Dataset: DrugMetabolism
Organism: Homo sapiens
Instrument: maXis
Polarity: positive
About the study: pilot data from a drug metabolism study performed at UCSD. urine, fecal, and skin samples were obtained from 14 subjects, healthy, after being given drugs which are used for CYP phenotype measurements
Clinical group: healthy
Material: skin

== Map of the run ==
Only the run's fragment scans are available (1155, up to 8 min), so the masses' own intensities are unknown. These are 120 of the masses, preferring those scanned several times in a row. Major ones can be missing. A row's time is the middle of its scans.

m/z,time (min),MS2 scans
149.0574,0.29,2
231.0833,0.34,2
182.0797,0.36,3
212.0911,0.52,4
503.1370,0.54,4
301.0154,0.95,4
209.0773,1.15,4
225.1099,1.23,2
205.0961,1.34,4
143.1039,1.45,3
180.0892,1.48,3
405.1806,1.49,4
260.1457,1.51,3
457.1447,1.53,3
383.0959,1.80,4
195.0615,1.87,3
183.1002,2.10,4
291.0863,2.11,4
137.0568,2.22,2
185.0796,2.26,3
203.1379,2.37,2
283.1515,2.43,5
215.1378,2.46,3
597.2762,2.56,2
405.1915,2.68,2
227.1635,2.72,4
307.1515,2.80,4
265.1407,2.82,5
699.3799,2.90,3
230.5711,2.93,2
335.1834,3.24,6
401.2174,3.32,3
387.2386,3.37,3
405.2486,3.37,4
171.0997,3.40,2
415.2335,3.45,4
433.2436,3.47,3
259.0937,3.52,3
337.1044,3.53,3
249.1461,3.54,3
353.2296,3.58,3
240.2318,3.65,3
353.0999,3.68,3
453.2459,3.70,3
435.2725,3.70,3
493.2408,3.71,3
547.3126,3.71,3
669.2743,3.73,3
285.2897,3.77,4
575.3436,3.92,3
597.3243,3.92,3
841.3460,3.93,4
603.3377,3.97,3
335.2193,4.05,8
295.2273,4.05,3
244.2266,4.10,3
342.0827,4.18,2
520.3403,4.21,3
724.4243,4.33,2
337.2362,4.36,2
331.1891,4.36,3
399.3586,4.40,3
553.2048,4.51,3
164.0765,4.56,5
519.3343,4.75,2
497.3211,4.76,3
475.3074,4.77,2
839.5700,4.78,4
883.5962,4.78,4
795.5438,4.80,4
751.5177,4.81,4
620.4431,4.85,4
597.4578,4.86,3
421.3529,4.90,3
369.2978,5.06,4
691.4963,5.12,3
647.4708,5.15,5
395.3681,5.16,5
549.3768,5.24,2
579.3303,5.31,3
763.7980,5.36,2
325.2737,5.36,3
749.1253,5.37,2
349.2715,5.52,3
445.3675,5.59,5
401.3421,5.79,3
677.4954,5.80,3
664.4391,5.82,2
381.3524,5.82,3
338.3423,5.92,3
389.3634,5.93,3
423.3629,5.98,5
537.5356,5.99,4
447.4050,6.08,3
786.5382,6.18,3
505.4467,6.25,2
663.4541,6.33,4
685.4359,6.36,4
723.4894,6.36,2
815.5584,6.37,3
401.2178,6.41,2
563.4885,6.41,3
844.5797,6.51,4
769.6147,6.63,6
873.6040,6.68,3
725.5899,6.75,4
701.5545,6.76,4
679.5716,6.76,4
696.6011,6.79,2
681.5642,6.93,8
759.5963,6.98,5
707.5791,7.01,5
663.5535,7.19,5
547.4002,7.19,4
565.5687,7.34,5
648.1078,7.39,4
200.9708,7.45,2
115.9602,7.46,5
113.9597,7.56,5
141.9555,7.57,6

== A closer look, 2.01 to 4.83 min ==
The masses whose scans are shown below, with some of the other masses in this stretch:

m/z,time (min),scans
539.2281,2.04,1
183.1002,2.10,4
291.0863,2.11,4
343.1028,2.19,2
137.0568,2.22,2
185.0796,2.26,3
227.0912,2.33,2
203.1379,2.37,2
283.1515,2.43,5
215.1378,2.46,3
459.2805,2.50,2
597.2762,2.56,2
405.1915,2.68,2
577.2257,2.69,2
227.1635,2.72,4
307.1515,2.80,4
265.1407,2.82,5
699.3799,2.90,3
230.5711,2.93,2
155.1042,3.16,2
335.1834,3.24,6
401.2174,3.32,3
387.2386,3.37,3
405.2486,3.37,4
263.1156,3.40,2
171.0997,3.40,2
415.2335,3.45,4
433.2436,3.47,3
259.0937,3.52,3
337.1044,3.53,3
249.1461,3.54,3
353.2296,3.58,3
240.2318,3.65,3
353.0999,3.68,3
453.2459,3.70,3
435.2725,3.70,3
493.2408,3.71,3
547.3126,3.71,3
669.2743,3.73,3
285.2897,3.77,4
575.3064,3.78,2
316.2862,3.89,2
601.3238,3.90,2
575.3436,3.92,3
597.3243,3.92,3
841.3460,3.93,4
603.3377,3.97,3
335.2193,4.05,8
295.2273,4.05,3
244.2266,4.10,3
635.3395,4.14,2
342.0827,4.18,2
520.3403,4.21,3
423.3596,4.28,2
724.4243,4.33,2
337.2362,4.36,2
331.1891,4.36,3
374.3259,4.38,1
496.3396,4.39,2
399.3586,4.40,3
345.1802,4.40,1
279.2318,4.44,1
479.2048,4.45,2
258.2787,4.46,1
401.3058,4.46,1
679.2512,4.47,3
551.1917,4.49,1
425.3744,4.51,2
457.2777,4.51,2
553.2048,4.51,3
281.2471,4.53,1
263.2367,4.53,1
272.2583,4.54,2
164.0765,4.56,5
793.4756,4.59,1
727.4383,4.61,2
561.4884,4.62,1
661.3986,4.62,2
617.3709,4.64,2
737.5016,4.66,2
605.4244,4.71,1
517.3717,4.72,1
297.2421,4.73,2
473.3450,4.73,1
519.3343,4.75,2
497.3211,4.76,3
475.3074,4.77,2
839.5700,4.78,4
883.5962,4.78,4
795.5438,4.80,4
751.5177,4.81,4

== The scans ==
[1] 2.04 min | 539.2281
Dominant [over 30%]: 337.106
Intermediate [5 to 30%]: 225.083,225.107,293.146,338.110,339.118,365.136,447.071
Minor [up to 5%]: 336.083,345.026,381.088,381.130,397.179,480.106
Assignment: Ion formula probably C28H36NaO9+. A better scan would help confirm this. (p = 0.75).
Annotated peaks: 225.107: C10H18NaO4+

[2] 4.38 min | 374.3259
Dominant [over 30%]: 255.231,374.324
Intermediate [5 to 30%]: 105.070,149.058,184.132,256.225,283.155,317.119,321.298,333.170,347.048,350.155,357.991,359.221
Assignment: Ion formula probably C21H44NO4+. A better scan would help confirm this. (p = 0.88).
Annotated peaks: 105.070: C8H9+ | 184.132: C10H18NO2+ | 255.231: C16H31O2+ (loss of C5H13NO2) | 256.225: C15H30NO2+ (loss of C6H14O2) | 374.324: C21H44NO4+ precursor

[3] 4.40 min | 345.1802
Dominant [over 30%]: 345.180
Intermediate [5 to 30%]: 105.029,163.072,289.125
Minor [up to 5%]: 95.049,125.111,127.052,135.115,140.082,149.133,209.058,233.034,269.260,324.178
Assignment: Ion formula probably C19H25N2O4+. A better scan would help confirm this.

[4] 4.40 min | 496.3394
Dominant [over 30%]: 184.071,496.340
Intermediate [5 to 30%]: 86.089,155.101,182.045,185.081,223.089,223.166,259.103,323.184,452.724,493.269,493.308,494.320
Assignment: Ion formula C24H51NO7P+; adduct and structure open. A better scan would help confirm this.

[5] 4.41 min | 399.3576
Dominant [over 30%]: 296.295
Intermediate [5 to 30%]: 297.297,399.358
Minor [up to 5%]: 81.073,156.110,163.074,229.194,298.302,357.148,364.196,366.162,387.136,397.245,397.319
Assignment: [M+H]+ of C23H46N2O3; probably pendecamaine, CCCCCCCCCCCCCCCC(=O)NCCC[N+](C)(C)CC(=O)[O-] or a near isomer. A better scan would help confirm this. (p = 0.76).
Annotated peaks: 296.295: C19H38NO+ (loss of C4H9NO2) | 399.358: C23H47N2O3+ precursor

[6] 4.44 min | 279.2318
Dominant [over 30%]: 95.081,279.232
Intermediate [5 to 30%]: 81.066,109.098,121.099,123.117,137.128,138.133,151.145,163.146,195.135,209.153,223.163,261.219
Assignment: Ion formula C18H31O2+; adduct and structure open.

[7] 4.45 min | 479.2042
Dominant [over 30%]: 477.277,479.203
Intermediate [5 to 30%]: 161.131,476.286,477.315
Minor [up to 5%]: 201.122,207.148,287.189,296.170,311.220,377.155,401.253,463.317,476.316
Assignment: No formula scored well. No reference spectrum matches.

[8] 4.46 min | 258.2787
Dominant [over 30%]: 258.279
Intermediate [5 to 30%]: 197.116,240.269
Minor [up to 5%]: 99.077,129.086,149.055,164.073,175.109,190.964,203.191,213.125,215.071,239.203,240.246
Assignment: Ion formula probably C16H36NO+.

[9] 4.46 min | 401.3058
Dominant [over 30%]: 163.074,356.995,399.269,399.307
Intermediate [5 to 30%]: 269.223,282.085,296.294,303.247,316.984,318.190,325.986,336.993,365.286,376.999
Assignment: Ion formula probably C26H41O3+. A better scan would help confirm this.

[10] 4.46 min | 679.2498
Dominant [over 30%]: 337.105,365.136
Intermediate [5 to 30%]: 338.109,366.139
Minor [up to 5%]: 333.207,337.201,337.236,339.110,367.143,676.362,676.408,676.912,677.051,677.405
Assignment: Ion formula probably C38H40NaO10+. This ion alone may not settle the call. (p = 0.57)

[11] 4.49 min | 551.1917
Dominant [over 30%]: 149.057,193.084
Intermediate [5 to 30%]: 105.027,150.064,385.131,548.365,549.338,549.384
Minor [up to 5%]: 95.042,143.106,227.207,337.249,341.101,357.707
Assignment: Ion formula C30H31O10+; adduct and structure open. A better scan would help confirm this. Some main peaks are unassigned, so the spectrum may be mixed.

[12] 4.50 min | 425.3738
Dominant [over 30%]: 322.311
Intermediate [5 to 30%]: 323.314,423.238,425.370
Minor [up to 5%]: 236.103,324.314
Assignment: [M+H]+ of C25H48N2O3; a weak lead is CCCCCCCCC=CCCCCCCCC(=O)NCCC[N+](C)(C)CC(=O)[O-] or something close to it. (p = 0.69).
Annotated peaks: 322.311: C21H40NO+ (loss of C4H9NO2) | 425.370: C25H49N2O3+ precursor

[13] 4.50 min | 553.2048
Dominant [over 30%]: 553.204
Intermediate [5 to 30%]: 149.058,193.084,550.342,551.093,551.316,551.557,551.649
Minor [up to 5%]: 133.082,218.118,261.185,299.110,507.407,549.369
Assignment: Ion formula probably C28H34NaO10+.

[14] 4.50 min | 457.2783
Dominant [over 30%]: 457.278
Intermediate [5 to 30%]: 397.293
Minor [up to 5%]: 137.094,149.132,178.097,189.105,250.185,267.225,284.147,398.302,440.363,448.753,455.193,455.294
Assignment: Ion formula probably C22H42NaO8+. This ion alone may not settle the call.

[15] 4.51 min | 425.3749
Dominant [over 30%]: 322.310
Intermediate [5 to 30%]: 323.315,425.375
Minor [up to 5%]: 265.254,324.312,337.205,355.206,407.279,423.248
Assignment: [M+H]+ of C25H48N2O3; a weak lead is CCCCCCCCC=CCCCCCCCC(=O)NCCC[N+](C)(C)CC(=O)[O-] or something close to it. (p = 0.69).
Annotated peaks: 322.310: C21H40NO+ (loss of C4H9NO2) | 425.375: C25H49N2O3+ precursor

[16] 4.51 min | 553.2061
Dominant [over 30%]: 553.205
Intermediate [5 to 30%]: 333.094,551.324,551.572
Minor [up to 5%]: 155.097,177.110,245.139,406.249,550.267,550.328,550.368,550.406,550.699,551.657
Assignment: No formula scored well. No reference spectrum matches.

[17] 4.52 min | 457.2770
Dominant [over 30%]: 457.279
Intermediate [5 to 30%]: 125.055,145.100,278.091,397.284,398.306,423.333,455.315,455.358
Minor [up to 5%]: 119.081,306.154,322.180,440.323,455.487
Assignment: Ion formula probably C22H42NaO8+. This ion alone may not settle the call.

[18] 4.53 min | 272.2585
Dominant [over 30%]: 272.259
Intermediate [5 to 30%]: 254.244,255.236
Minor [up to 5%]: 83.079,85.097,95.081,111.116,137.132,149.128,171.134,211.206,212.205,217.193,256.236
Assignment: Ion formula C16H34NO2+; adduct and structure open.

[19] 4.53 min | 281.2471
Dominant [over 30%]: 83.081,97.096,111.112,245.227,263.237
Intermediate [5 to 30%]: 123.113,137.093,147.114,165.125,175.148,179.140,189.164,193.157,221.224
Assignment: Ion formula C18H33O2+; adduct and structure open. A better scan would help confirm this. Some main peaks are unassigned, so the spectrum may be mixed.

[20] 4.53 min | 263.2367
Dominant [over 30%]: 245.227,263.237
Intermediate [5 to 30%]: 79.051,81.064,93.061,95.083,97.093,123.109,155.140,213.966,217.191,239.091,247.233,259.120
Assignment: Ion formula C18H31O+; adduct and structure open.

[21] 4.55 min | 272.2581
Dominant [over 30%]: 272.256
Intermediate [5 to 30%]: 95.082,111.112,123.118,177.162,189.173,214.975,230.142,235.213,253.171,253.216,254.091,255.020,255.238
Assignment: Ion formula C16H34NO2+; adduct and structure open.

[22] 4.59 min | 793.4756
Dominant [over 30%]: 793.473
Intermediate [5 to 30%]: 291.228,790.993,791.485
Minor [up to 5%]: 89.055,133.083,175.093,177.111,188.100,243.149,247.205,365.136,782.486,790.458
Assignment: Ion formula probably C36H73O18+.

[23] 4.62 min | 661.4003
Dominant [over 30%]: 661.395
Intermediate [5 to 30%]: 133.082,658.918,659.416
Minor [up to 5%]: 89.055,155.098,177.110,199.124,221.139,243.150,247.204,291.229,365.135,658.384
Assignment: Ion formula probably C30H61O15+.

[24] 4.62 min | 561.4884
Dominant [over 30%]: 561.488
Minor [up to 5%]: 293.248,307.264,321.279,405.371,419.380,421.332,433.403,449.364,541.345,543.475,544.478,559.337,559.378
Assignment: Ion formula probably C36H65O4+. A better scan would help confirm this. (p = 0.79).
Annotated peaks: 293.248: C19H33O2+ | 307.264: C20H35O2+ | 321.279: C21H37O2+ | 405.371: C27H49O2+ (loss of C9H16O2) | 421.332: C26H45O4+ (loss of C10H20) | 433.403: C29H53O2+ (loss of C7H12O2) | 449.364: C28H49O4+ (loss of C8H16) | 543.475: C36H63O3+ (loss of H2O) | 561.488: C36H65O4+ precursor

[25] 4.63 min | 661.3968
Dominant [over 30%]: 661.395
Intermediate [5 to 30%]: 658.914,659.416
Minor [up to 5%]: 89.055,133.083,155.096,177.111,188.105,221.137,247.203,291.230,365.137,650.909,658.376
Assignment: Ion formula probably C30H61O15+.

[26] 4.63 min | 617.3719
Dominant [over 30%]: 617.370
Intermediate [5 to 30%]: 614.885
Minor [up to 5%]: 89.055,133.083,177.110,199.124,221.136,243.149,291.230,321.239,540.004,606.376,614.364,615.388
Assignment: Ion formula probably C28H57O14+. A better scan would help confirm this.

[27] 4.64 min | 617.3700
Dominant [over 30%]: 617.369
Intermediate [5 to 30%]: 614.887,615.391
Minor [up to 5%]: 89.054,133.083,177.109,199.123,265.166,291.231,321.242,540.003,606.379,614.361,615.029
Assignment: Ion formula probably C28H57O14+. A better scan would help confirm this.

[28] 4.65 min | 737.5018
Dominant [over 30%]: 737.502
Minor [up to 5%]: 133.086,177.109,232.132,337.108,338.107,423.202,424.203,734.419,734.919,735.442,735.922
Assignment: Ion formula probably C36H74NaO13+. A better scan would help confirm this.

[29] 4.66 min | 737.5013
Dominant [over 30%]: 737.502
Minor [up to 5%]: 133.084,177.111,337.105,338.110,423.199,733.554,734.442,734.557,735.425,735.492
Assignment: Ion formula probably C36H74NaO13+. A better scan would help confirm this.

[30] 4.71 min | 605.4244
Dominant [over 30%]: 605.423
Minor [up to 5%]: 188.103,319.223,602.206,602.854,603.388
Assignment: Ion formula C30H62NaO10+; adduct and structure open. This ion alone may not settle the call.

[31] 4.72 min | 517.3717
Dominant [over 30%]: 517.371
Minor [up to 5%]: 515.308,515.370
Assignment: Ion formula probably C26H54NaO8+. A better scan would help confirm this.

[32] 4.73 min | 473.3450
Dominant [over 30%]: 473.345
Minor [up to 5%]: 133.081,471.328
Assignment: Ion formula probably C26H49O7+. A better scan would help confirm this.

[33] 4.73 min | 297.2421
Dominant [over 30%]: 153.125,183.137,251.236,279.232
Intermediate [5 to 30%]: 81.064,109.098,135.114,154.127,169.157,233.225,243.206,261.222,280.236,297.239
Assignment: C18H33O3+; most likely C18H32O3 as [M+H]+. No structure assigned. (p = 0.85).
Annotated peaks: 169.157: C11H21O+ (loss of C7H12O2) | 183.137: C11H19O2+ (loss of C7H14O) | 233.225: C17H29+ (loss of CH2O2 + H2O) | 251.236: C17H31O+ (loss of CH2O2) | 261.222: C18H29O+ (loss of 2 H2O) | 279.232: C18H31O2+ (loss of H2O) | 297.239: C18H33O3+ precursor

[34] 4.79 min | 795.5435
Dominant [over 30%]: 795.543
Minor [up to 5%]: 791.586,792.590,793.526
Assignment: Ion formula probably C39H80NaO14+. This ion alone may not settle the call.

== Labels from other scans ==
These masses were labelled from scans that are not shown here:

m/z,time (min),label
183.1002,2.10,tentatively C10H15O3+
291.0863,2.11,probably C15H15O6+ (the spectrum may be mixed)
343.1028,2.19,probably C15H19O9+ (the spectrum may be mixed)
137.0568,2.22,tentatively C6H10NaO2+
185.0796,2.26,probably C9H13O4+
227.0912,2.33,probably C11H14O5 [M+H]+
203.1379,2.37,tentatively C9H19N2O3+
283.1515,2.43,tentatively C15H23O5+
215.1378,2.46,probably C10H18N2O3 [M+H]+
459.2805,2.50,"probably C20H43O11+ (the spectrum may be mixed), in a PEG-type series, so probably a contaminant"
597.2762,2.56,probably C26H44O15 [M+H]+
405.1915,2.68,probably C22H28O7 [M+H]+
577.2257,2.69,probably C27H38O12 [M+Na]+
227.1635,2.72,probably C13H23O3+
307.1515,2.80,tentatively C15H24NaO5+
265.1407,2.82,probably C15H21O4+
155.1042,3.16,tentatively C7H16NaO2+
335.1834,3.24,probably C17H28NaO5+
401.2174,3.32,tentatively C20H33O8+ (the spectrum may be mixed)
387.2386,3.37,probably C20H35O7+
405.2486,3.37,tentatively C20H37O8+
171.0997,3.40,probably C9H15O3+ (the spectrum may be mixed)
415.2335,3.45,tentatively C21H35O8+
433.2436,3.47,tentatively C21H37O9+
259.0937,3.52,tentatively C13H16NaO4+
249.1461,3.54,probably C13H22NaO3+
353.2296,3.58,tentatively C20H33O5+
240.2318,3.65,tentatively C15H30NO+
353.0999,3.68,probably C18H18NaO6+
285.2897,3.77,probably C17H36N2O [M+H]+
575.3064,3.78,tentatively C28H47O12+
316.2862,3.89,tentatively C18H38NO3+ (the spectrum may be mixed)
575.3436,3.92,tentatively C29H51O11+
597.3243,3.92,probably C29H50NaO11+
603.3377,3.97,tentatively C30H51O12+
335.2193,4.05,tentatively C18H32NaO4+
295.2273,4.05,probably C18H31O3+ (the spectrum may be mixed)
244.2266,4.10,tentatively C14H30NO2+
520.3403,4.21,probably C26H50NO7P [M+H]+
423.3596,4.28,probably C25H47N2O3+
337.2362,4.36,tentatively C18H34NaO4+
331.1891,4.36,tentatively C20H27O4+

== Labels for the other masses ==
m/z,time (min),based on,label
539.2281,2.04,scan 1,tentatively C28H36NaO9+
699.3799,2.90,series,"likely a PEG-type polymer or detergent, one of a series with steps of C2H4O"
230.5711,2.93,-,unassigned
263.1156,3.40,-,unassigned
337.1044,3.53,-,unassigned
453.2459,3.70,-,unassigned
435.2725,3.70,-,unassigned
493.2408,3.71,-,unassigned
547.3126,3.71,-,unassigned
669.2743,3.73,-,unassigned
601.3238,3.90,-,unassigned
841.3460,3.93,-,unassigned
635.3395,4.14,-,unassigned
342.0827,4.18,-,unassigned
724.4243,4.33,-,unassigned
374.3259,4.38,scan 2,tentatively C21H44NO4+
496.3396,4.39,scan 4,probably C24H51NO7P+
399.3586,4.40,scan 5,"likely pendecamaine or an isomer, C23H46N2O3 [M+H]+, usually a lab contaminant"
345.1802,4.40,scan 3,tentatively C19H25N2O4+
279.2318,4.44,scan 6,probably C18H31O2+
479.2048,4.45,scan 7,unassigned
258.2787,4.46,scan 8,tentatively C16H36NO+
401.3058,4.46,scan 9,tentatively C26H41O3+
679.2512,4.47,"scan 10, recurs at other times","tentatively C38H40NaO10+ (perhaps background, or a peak's tail)"
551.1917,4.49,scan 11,probably C30H31O10+ (the spectrum may be mixed)
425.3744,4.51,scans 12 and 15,"tentatively CCCCCCCCC=CCCCCCCCC(=O)NCCC[N+](C)(C)CC(=O)[O-] or an isomer, C25H48N2O3 [M+H]+, usually a lab contaminant"
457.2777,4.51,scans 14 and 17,tentatively C22H42NaO8+
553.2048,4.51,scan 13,tentatively C28H34NaO10+
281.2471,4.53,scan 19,probably C18H33O2+ (the spectrum may be mixed)
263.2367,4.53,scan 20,probably C18H31O+
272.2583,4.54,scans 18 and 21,probably C16H34NO2+
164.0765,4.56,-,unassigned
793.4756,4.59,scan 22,"tentatively C36H73O18+, in a PEG-type series, so probably a contaminant"
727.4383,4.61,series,"likely a PEG-type polymer or detergent, one of a series with steps of C2H4O"
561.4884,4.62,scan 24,tentatively C36H65O4+
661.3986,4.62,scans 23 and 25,"tentatively C30H61O15+, in a PEG-type series, so probably a contaminant"
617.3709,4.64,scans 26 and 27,"tentatively C28H57O14+, in a PEG-type series, so probably a contaminant"
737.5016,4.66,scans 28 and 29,tentatively C36H74NaO13+
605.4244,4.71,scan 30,probably C30H62NaO10+
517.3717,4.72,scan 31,tentatively C26H54NaO8+
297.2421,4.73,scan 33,probably C18H32O3 [M+H]+
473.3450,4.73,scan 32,tentatively C26H49O7+
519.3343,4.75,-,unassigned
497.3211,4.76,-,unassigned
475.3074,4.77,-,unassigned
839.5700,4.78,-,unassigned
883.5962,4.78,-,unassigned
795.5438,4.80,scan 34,tentatively C39H80NaO14+
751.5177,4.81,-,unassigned